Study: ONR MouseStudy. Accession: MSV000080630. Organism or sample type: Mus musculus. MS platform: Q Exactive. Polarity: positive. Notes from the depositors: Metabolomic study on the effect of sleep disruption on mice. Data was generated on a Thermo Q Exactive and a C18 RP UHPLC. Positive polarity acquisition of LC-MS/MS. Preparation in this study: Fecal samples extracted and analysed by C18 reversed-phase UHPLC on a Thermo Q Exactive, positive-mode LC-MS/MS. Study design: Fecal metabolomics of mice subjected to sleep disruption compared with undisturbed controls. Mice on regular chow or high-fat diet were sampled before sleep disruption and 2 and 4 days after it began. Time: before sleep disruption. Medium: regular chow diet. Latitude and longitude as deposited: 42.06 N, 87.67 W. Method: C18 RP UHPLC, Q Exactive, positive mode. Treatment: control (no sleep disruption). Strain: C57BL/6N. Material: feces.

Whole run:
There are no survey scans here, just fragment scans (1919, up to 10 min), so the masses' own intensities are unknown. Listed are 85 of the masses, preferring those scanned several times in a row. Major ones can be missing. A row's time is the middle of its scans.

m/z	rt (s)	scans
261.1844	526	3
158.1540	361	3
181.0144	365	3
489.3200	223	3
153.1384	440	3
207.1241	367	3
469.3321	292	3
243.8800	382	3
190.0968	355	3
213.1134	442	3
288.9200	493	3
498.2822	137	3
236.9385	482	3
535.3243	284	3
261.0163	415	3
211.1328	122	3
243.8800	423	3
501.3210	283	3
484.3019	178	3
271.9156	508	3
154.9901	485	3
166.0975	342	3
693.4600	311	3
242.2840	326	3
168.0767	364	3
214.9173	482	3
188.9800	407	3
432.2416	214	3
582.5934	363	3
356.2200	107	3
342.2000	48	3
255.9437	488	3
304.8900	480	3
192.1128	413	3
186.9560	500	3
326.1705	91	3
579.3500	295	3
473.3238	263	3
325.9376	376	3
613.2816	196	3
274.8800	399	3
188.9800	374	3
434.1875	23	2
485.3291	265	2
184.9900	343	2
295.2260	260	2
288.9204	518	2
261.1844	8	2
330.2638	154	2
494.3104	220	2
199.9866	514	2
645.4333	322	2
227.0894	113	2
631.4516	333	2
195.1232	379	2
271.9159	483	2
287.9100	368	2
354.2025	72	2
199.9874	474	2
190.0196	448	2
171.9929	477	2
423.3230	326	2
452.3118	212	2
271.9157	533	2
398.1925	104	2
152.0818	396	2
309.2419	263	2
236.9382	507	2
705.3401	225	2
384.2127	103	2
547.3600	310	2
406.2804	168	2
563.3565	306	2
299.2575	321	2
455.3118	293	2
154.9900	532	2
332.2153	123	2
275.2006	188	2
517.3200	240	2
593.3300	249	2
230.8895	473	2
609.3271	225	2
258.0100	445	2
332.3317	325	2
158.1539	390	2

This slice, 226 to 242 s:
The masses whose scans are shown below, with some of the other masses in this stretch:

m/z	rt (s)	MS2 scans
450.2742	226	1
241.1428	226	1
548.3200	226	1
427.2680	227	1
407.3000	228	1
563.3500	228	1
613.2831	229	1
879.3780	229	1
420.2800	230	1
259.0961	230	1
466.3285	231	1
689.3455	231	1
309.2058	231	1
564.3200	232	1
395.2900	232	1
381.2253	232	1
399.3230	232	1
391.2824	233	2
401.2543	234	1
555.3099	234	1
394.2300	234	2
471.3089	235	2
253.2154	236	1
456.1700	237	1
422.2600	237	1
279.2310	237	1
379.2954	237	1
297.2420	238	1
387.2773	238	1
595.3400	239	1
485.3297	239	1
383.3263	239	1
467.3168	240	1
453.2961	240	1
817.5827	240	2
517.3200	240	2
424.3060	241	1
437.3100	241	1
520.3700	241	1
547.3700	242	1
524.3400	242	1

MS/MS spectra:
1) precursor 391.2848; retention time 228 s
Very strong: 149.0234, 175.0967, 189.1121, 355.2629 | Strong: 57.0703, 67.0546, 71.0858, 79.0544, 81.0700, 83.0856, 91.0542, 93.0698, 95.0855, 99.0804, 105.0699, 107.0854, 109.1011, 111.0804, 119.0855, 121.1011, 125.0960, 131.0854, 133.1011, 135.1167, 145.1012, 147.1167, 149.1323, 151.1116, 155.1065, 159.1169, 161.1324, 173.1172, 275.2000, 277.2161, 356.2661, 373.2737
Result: Ion formula C24H39O4+; adduct and structure open.
Peak assignments: 57.0703 = C4H9+; 67.0546 = C5H7+; 71.0858 = C5H11+; 79.0544 = C6H7+; 81.0700 = C6H9+; 83.0856 = C6H11+; 91.0542 = C7H7+; 93.0698 = C7H9+; 95.0855 = C7H11+; 99.0804 = C6H11O+; 105.0699 = C8H9+; 107.0854 = C8H11+; 109.1011 = C8H13+; 111.0804 = C7H11O+; 119.0855 = C9H11+; 125.0960 = C8H13O+; 131.0854 = C10H11+; 135.1167 = C10H15+; 145.1012 = C11H13+; 147.1167 = C11H15+; 149.0234 = C8H5O3+; 149.1323 = C11H17+; 151.1116 = C10H15O+; 155.1065 = C9H15O2+; 159.1169 = C12H15+; 161.1324 = C12H17+; 173.1172 = C9H17O3+; 175.0967 = C8H15O4+; 189.1121 = C9H17O4+; 275.2000 = C18H27O2+ loss of C6H12O2; 277.2161 = C18H29O2+ loss of C6H10O2; 355.2629 = C24H35O2+ loss of 2 H2O; 373.2737 = C24H37O3+ loss of H2O

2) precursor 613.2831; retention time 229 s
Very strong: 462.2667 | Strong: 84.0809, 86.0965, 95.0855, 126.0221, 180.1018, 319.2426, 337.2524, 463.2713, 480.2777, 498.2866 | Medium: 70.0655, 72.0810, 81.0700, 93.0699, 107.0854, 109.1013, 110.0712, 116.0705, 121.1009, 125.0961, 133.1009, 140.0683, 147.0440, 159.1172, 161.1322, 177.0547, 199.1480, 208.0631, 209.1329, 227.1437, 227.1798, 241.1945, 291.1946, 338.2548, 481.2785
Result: [M+NH4]+ of C26H45NO10S2; a weak lead is 3-Sulfocholyltaurine, CC(CCC(=O)NCCS(=O)(=O)O)C1CCC2C3C(O)CC4CC(OS(=O)(=O)O)CCC4(C)C3CC(O)C12C or something close to it. Class: Steroids and steroid derivatives. This scan alone may not settle the call.
Candidates for C26H45NO10S2 [M+NH4]+, with the chance of each: 3-Sulfocholyltaurine, CC(CCC(=O)NCCS(=O)(=O)O)C1CCC2C3C(O)CC4CC(OS(=O)(=O)O)CCC4(C)C3CC(O)C12C, p=25%; CC(CCC(=O)NCCS(=O)(=O)O)C1CCC2C3C(OS(=O)(=O)O)CC4CC(O)CCC4(C)C3CC(O)C12C, p=12%; CC(CCC(=O)NCCS(=O)(=O)O)C1CCC2C3C(O)CC4CC(O)CCC4(C)C3CC(OS(=O)(=O)O)C12C (in silico), p=3%; none of these, p=60%
Peak assignments: 70.0655 = C4H8N+; 72.0810 = C4H10N+; 81.0700 = C6H9+; 84.0809 = C5H10N+; 86.0965 = C5H12N+; 93.0699 = C7H9+; 95.0855 = C7H11+; 107.0854 = C8H11+; 109.1013 = C8H13+; 116.0705 = C5H10NO2+; 125.0961 = C8H13O+; 126.0221 = C2H8NO3S+; 147.0440 = C9H7O2+; 159.1172 = C12H15+; 161.1322 = C12H17+; 177.0547 = C10H9O3+; 180.1018 = C10H14NO2+; 199.1480 = C15H19+; 208.0631 = C7H14NO4S+; 227.1437 = C16H19O+; 227.1798 = C17H23+; 241.1945 = C18H25+; 291.1946 = C18H27O3+; 462.2667 = C22H40NO9+ loss of C4H9NOS2; 480.2777 = C22H42NO10+ loss of C4H7NS2

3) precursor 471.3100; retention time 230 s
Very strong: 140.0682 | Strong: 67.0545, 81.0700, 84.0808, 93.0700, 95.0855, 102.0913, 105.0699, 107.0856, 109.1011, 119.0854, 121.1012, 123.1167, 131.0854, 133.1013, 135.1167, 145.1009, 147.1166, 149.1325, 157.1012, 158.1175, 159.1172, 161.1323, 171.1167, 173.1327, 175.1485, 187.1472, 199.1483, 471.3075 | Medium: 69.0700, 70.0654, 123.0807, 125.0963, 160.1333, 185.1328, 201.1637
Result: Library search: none. Formula: undetermined. Low-mass fragments fit 173.1327 C13H17+, 171.1167 C13H15+, 161.1323 C12H17+, 159.1172 C12H15+, 157.1012 C12H13+, 149.1325 C11H17+, 147.1166 C11H15+, 145.1009 C11H13+, 135.1167 C10H15+, 131.0854 C10H11+, 123.1167 C9H15+, 119.0854 C9H11+, 109.1011 C8H13+, 107.0856 C8H11+, 105.0699 C8H9+, 95.0855 C7H11+, 93.0700 C7H9+, 84.0808 C5H10N+, 81.0700 C6H9+, 70.0654 C4H8N+, 69.0700 C5H9+, 67.0545 C5H7+. Possible markers: 84.0808 (lysine or pipecolate immonium).

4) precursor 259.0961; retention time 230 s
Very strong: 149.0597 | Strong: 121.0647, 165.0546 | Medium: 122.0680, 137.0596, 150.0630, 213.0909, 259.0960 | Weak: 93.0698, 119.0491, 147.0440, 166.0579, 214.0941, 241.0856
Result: [M+H]+ of C15H14O4: O-Desmethylangolensin, CC(C(=O)c1ccc(O)cc1O)c1ccc(O)cc1. Class: Stilbenes.
Candidates for C15H14O4 [M+H]+, with the chance of each: O-Desmethylangolensin, CC(C(=O)c1ccc(O)cc1O)c1ccc(O)cc1, p=97%; none of these, p=3%
Peak assignments: 121.0647 = C8H9O+ from *C(C)c1ccc(O)cc1; 137.0596 = C8H9O2+ loss of C7H6O2; 149.0597 = C9H9O2+ from *C(=O)C(C)c1ccc(O)cc1; 165.0546 = C9H9O3+ from *C(C)C(=O)c1ccc(O)cc1O; 213.0909 = C14H13O2+ loss of CH2O2; 259.0960 = C15H15O4+ (precursor)

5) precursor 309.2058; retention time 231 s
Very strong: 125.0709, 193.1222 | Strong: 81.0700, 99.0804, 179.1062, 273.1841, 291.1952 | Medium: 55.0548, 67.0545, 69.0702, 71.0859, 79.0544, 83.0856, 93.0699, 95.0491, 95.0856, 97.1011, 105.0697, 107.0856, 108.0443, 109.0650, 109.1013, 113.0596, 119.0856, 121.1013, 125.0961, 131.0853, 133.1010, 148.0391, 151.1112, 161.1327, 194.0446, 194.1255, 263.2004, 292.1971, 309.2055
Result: Probably FA 18:4;O2, C18H28O4, as [M+H]+.
Peak assignments: 55.0548 = C4H7+; 67.0545 = C5H7+; 69.0702 = C5H9+; 71.0859 = C5H11+; 79.0544 = C6H7+; 81.0700 = C6H9+; 83.0856 = C6H11+; 93.0699 = C7H9+; 95.0491 = C6H7O+; 95.0856 = C7H11+; 97.1011 = C7H13+; 99.0804 = C6H11O+; 105.0697 = C8H9+; 107.0856 = C8H11+; 109.0650 = C7H9O+; 109.1013 = C8H13+; 113.0596 = C6H9O2+ loss of C12H20O2; 119.0856 = C9H11+ loss of C9H18O4; 125.0961 = C8H13O+ loss of C10H16O3; 131.0853 = C10H11+ loss of C8H18O4; 151.1112 = C10H15O+ loss of C8H14O3; 161.1327 = C12H17+ loss of C6H12O4; 179.1062 = C11H15O2+ loss of C7H14O2; 193.1222 = C12H17O2+ loss of C6H12O2; 263.2004 = C17H27O2+ loss of CH2O2; 273.1841 = C18H25O2+ loss of 2 H2O; 291.1952 = C18H27O3+ loss of H2O; 309.2055 = C18H29O4+ (precursor)

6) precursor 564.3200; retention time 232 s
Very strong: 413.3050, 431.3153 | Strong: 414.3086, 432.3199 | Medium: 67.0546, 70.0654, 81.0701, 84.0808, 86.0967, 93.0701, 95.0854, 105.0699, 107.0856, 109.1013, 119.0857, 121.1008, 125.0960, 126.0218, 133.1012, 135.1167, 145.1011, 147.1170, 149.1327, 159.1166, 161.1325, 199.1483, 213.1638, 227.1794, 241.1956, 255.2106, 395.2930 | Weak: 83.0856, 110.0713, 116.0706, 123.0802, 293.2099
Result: Ion C27H50NO9S+, likely [M+NH4]+ of C27H46O9S; structure open.

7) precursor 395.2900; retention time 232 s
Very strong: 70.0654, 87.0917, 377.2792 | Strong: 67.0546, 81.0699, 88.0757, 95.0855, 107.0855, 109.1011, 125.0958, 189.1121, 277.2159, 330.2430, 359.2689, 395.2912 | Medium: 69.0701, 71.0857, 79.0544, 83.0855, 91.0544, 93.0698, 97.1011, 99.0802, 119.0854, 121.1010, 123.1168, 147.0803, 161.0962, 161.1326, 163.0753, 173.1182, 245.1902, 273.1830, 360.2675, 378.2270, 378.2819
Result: Ion formula C22H39N2O4+; adduct and structure open.
Peak assignments: 67.0546 = C5H7+; 69.0701 = C5H9+; 70.0654 = C4H8N+; 71.0857 = C5H11+; 79.0544 = C6H7+; 81.0699 = C6H9+; 83.0855 = C6H11+; 87.0917 = C4H11N2+; 88.0757 = C4H10NO+; 91.0544 = C7H7+; 93.0698 = C7H9+; 95.0855 = C7H11+; 97.1011 = C7H13+; 99.0802 = C6H11O+; 107.0855 = C8H11+; 109.1011 = C8H13+; 119.0854 = C9H11+; 123.1168 = C9H15+; 125.0958 = C8H13O+; 147.0803 = C10H11O+; 161.0962 = C11H13O+; 161.1326 = C12H17+; 163.0753 = C10H11O2+; 173.1182 = C9H17O3+; 189.1121 = C9H17O4+; 245.1902 = C17H25O+ loss of C5H14N2O3; 277.2159 = C18H29O2+ loss of C4H10N2O2; 330.2430 = C21H32NO2+; 359.2689 = C22H35N2O2+ loss of 2 H2O; 377.2792 = C22H37N2O3+ loss of H2O; 395.2912 = C22H39N2O4+ (precursor)

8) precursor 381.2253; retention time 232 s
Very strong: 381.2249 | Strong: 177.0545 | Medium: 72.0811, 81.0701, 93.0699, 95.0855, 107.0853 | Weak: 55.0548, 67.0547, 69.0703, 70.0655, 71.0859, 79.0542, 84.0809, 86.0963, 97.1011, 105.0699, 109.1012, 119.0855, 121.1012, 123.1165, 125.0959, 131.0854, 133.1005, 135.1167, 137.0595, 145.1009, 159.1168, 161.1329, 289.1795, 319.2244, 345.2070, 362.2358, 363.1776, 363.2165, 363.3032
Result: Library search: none. Formula: undetermined. Neutral losses: H2O to 363.2165. Low-mass fragments fit 161.1329 C12H17+, 159.1168 C12H15+, 145.1009 C11H13+, 135.1167 C10H15+, 131.0854 C10H11+, 123.1165 C9H15+, 119.0855 C9H11+, 109.1012 C8H13+, 107.0853 C8H11+, 105.0699 C8H9+, 97.1011 C7H13+, 95.0855 C7H11+, 93.0699 C7H9+, 86.0963 C5H12N+, 84.0809 C5H10N+, 81.0701 C6H9+, 79.0542 C6H7+, 72.0811 C4H10N+, 71.0859 C5H11+, 70.0655 C4H8N+, 69.0703 C5H9+, 67.0547 C5H7+, 55.0548 C4H7+. Possible markers: 84.0809 (lysine or pipecolate immonium).

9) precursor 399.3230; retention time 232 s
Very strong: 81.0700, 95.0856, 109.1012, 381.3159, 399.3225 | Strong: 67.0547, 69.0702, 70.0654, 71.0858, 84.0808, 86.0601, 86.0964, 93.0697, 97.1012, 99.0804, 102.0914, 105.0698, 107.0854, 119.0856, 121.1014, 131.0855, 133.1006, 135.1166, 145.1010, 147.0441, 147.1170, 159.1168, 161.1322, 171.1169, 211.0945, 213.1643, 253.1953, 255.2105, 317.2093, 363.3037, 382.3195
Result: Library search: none. Formula: undetermined. Neutral losses: 2 H2O to 363.3037. Low-mass fragments fit 171.1169 C13H15+, 161.1322 C12H17+, 159.1168 C12H15+, 147.1170 C11H15+, 145.1010 C11H13+, 135.1166 C10H15+, 131.0855 C10H11+, 119.0856 C9H11+, 109.1012 C8H13+, 107.0854 C8H11+, 105.0698 C8H9+, 97.1012 C7H13+, 95.0856 C7H11+, 93.0697 C7H9+, 86.0964 C5H12N+, 86.0601 C4H8NO+, 84.0808 C5H10N+, 81.0700 C6H9+, 71.0858 C5H11+, 70.0654 C4H8N+, 69.0702 C5H9+, 67.0547 C5H7+. Possible markers: 86.0964 (leucine or isoleucine immonium), 84.0808 (lysine or pipecolate immonium), 70.0654 (proline immonium).

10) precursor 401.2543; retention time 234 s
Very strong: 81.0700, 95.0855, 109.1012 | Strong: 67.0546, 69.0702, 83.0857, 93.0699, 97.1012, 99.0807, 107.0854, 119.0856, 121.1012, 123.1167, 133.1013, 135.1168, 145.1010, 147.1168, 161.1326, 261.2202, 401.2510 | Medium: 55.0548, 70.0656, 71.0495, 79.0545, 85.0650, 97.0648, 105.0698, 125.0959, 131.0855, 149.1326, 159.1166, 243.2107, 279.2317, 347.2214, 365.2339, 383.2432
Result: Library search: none. Formula candidates: C22H33N4O3+, score 0.17. Neutral losses: H2O to 383.2432, 2 H2O to 365.2339. Low-mass fragments fit 161.1326 C12H17+, 159.1166 C12H15+, 149.1326 C11H17+, 147.1168 C11H15+, 145.1010 C11H13+, 135.1168 C10H15+, 131.0855 C10H11+, 123.1167 C9H15+, 119.0856 C9H11+, 109.1012 C8H13+, 107.0854 C8H11+, 105.0698 C8H9+, 97.1012 C7H13+, 95.0855 C7H11+, 93.0699 C7H9+, 83.0857 C6H11+, 81.0700 C6H9+, 79.0545 C6H7+, 71.0495 C4H7O+, 70.0656 C4H8N+, 69.0702 C5H9+, 67.0546 C5H7+, 55.0548 C4H7+.

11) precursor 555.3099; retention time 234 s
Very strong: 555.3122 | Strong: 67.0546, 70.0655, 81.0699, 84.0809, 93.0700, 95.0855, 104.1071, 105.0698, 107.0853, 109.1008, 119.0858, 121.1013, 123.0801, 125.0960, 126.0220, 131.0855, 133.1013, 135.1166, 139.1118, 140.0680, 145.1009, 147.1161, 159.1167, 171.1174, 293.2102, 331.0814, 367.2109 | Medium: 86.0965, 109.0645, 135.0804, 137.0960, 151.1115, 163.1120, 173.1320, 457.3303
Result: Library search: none. Formula: undetermined. Low-mass fragments fit 173.1320 C13H17+, 171.1174 C13H15+, 159.1167 C12H15+, 147.1161 C11H15+, 145.1009 C11H13+, 135.1166 C10H15+, 131.0855 C10H11+, 119.0858 C9H11+, 109.1008 C8H13+, 107.0853 C8H11+, 105.0698 C8H9+, 104.1071 C5H14NO+, 95.0855 C7H11+, 93.0700 C7H9+, 86.0965 C5H12N+, 84.0809 C5H10N+, 81.0699 C6H9+, 70.0655 C4H8N+, 67.0546 C5H7+. Possible markers: 104.1071 (choline), 86.0965 (leucine or isoleucine immonium), 84.0809 (lysine or pipecolate immonium).

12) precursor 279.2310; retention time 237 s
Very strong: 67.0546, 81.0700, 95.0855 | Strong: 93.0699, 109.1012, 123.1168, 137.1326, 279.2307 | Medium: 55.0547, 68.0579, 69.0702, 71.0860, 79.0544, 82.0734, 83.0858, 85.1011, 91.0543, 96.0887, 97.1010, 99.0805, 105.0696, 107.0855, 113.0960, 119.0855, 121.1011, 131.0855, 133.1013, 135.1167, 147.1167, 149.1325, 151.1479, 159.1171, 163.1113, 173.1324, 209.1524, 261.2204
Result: Ion formula C18H31O2+; adduct and structure open.
Peak assignments: 55.0547 = C4H7+; 67.0546 = C5H7+; 69.0702 = C5H9+; 71.0860 = C5H11+; 79.0544 = C6H7+; 81.0700 = C6H9+ loss of C12H22O2; 83.0858 = C6H11+ loss of C12H20O2; 85.1011 = C6H13+ loss of C12H18O2; 91.0543 = C7H7+ loss of C11H24O2; 93.0699 = C7H9+ loss of C11H22O2; 95.0855 = C7H11+ loss of C11H20O2; 97.1010 = C7H13+ loss of C11H18O2; 99.0805 = C6H11O+ loss of C12H20O; 105.0696 = C8H9+ loss of C10H22O2; 107.0855 = C8H11+ loss of C10H20O2; 109.1012 = C8H13+ loss of C10H18O2; 113.0960 = C7H13O+ loss of C11H18O; 119.0855 = C9H11+ loss of C9H20O2; 123.1168 = C9H15+ loss of C9H16O2; 131.0855 = C10H11+; 135.1167 = C10H15+ loss of C8H16O2; 137.1326 = C10H17+ loss of C8H14O2; 147.1167 = C11H15+ loss of C7H16O2; 149.1325 = C11H17+ loss of C7H14O2; 151.1479 = C11H19+ loss of C7H12O2; 163.1113 = C11H15O+ loss of C7H16O; 209.1524 = C13H21O2+ loss of C5H10; 261.2204 = C18H29O+ loss of H2O; 279.2307 = C18H31O2+ (precursor)

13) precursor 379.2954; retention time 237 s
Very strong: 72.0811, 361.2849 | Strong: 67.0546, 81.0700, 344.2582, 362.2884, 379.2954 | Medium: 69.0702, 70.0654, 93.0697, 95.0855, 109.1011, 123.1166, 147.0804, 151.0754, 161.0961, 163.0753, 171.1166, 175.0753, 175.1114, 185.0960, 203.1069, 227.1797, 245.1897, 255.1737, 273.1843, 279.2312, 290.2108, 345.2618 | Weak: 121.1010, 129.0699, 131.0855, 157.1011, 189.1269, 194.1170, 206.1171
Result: Ion C22H39N2O3+, likely [M+H]+ of C22H38N2O3; structure open.
Peak assignments: 67.0546 = C5H7+; 69.0702 = C5H9+; 70.0654 = C4H8N+; 72.0811 = C4H10N+; 81.0700 = C6H9+; 93.0697 = C7H9+; 95.0855 = C7H11+; 109.1011 = C8H13+; 123.1166 = C9H15+; 147.0804 = C10H11O+; 151.0754 = C9H11O2+; 161.0961 = C11H13O+; 163.0753 = C10H11O2+; 171.1166 = C13H15+; 175.0753 = C11H11O2+; 175.1114 = C12H15O+; 185.0960 = C13H13O+; 203.1069 = C13H15O2+; 245.1897 = C17H25O+ loss of C5H14N2O2; 279.2312 = C18H31O2+ loss of C4H8N2O; 290.2108 = C18H28NO2+ loss of C4H11NO; 344.2582 = C22H34NO2+ loss of H2O + NH3; 361.2849 = C22H37N2O2+ loss of H2O; 379.2954 = C22H39N2O3+ (precursor)

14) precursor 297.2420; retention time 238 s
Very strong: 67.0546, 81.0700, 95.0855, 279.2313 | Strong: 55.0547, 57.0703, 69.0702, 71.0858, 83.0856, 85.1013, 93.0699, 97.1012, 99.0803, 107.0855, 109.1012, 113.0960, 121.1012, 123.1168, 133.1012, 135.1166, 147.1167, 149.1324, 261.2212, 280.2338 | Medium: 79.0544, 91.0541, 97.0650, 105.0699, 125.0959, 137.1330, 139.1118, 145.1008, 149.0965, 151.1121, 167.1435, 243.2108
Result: Ion formula C18H33O3+; adduct and structure open.
Peak assignments: 55.0547 = C4H7+; 57.0703 = C4H9+; 67.0546 = C5H7+; 69.0702 = C5H9+; 71.0858 = C5H11+; 79.0544 = C6H7+; 81.0700 = C6H9+; 83.0856 = C6H11+; 85.1013 = C6H13+; 91.0541 = C7H7+; 93.0699 = C7H9+; 95.0855 = C7H11+; 97.0650 = C6H9O+; 97.1012 = C7H13+; 99.0803 = C6H11O+ loss of C12H22O2; 105.0699 = C8H9+; 107.0855 = C8H11+ loss of C10H22O3; 109.1012 = C8H13+ loss of C10H20O3; 113.0960 = C7H13O+ loss of C11H20O2; 123.1168 = C9H15+ loss of C9H18O3; 125.0959 = C8H13O+ loss of C10H20O2; 135.1166 = C10H15+ loss of C8H18O3; 137.1330 = C10H17+ loss of C8H16O3; 139.1118 = C9H15O+ loss of C9H18O2; 145.1008 = C11H13+; 147.1167 = C11H15+; 149.0965 = C10H13O+; 149.1324 = C11H17+ loss of C7H16O3; 151.1121 = C10H15O+ loss of C8H18O2; 167.1435 = C11H19O+ loss of C7H14O2; 243.2108 = C18H27+ loss of 3 H2O; 261.2212 = C18H29O+ loss of 2 H2O; 279.2313 = C18H31O2+ loss of H2O

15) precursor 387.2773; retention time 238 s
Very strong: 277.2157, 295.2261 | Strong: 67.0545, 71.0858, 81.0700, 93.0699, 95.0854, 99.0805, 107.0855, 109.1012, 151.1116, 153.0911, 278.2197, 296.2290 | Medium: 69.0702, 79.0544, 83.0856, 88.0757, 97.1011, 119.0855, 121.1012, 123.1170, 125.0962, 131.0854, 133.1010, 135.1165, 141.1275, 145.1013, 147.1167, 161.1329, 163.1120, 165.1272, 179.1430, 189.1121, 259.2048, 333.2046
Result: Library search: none. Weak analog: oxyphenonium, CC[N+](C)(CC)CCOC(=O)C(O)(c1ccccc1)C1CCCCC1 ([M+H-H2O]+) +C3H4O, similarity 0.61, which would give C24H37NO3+. Formula: undetermined. Low-mass fragments fit 161.1329 C12H17+, 147.1167 C11H15+, 145.1013 C11H13+, 135.1165 C10H15+, 131.0854 C10H11+, 123.1170 C9H15+, 119.0855 C9H11+, 109.1012 C8H13+, 107.0855 C8H11+, 97.1011 C7H13+, 95.0854 C7H11+, 93.0699 C7H9+, 88.0757 C4H10NO+, 83.0856 C6H11+, 81.0700 C6H9+, 79.0544 C6H7+, 71.0858 C5H11+, 69.0702 C5H9+, 67.0545 C5H7+.

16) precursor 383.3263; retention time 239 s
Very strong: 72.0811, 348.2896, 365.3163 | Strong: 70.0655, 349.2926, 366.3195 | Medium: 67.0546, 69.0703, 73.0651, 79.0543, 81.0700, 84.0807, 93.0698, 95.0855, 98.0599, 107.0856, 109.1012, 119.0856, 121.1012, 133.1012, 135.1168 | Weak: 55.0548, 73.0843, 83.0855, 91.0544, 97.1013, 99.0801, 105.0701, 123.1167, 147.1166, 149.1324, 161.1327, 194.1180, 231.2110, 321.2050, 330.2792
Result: Ion C22H43N2O3+, likely [M+H]+ of C22H42N2O3; structure open.
Peak assignments: 67.0546 = C5H7+; 69.0703 = C5H9+; 70.0655 = C4H8N+; 72.0811 = C4H10N+; 73.0651 = C4H9O+; 79.0543 = C6H7+; 81.0700 = C6H9+; 84.0807 = C5H10N+; 93.0698 = C7H9+; 95.0855 = C7H11+; 98.0599 = C5H8NO+; 107.0856 = C8H11+; 109.1012 = C8H13+; 119.0856 = C9H11+; 135.1168 = C10H15+; 348.2896 = C22H38NO2+ loss of H2O + NH3; 365.3163 = C22H41N2O2+ loss of H2O

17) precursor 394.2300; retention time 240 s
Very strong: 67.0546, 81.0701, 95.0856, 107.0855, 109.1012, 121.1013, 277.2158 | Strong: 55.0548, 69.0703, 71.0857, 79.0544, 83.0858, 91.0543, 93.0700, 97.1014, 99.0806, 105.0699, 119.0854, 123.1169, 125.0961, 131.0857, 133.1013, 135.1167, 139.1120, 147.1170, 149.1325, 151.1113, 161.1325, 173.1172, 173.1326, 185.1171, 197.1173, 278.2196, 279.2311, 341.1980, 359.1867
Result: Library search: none. Formula: undetermined. Low-mass fragments fit 173.1326 C13H17+, 161.1325 C12H17+, 149.1325 C11H17+, 147.1170 C11H15+, 135.1167 C10H15+, 131.0857 C10H11+, 123.1169 C9H15+, 119.0854 C9H11+, 109.1012 C8H13+, 107.0855 C8H11+, 105.0699 C8H9+, 97.1014 C7H13+, 95.0856 C7H11+, 93.0700 C7H9+, 91.0543 C7H7+, 83.0858 C6H11+, 81.0701 C6H9+, 79.0544 C6H7+, 71.0857 C5H11+, 69.0703 C5H9+, 67.0546 C5H7+, 55.0548 C4H7+. Possible markers: 91.0543 (benzyl or tropylium).

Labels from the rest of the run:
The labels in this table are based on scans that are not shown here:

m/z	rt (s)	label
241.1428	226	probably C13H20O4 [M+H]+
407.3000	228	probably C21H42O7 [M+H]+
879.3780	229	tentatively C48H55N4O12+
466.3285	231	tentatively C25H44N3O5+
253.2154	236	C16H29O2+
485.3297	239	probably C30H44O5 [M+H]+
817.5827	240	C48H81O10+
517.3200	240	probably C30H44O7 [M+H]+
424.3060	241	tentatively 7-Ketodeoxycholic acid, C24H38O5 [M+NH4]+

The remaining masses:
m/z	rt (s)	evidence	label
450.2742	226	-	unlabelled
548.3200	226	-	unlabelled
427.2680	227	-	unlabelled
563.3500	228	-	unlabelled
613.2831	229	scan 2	tentatively 3-Sulfocholyltaurine or an isomer, C26H45NO10S2 [M+NH4]+
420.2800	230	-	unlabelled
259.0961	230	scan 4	O-Desmethylangolensin, C15H14O4 [M+H]+
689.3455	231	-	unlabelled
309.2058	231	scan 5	likely FA 18:4;O2, C18H28O4 [M+H]+
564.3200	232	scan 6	probably C27H46O9S [M+NH4]+
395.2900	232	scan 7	C22H39N2O4+
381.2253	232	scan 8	unlabelled
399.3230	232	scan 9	unlabelled
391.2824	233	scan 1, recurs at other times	C24H39O4+ (perhaps background, or a peak's tail)
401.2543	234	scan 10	unlabelled
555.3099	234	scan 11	unlabelled
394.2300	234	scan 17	unlabelled
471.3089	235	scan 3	unlabelled
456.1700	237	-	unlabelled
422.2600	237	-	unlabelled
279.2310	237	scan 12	C18H31O2+
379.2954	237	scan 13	probably C22H38N2O3 [M+H]+
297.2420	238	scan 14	C18H33O3+
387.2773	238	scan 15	unlabelled
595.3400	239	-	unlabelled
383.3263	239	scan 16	probably C22H42N2O3 [M+H]+
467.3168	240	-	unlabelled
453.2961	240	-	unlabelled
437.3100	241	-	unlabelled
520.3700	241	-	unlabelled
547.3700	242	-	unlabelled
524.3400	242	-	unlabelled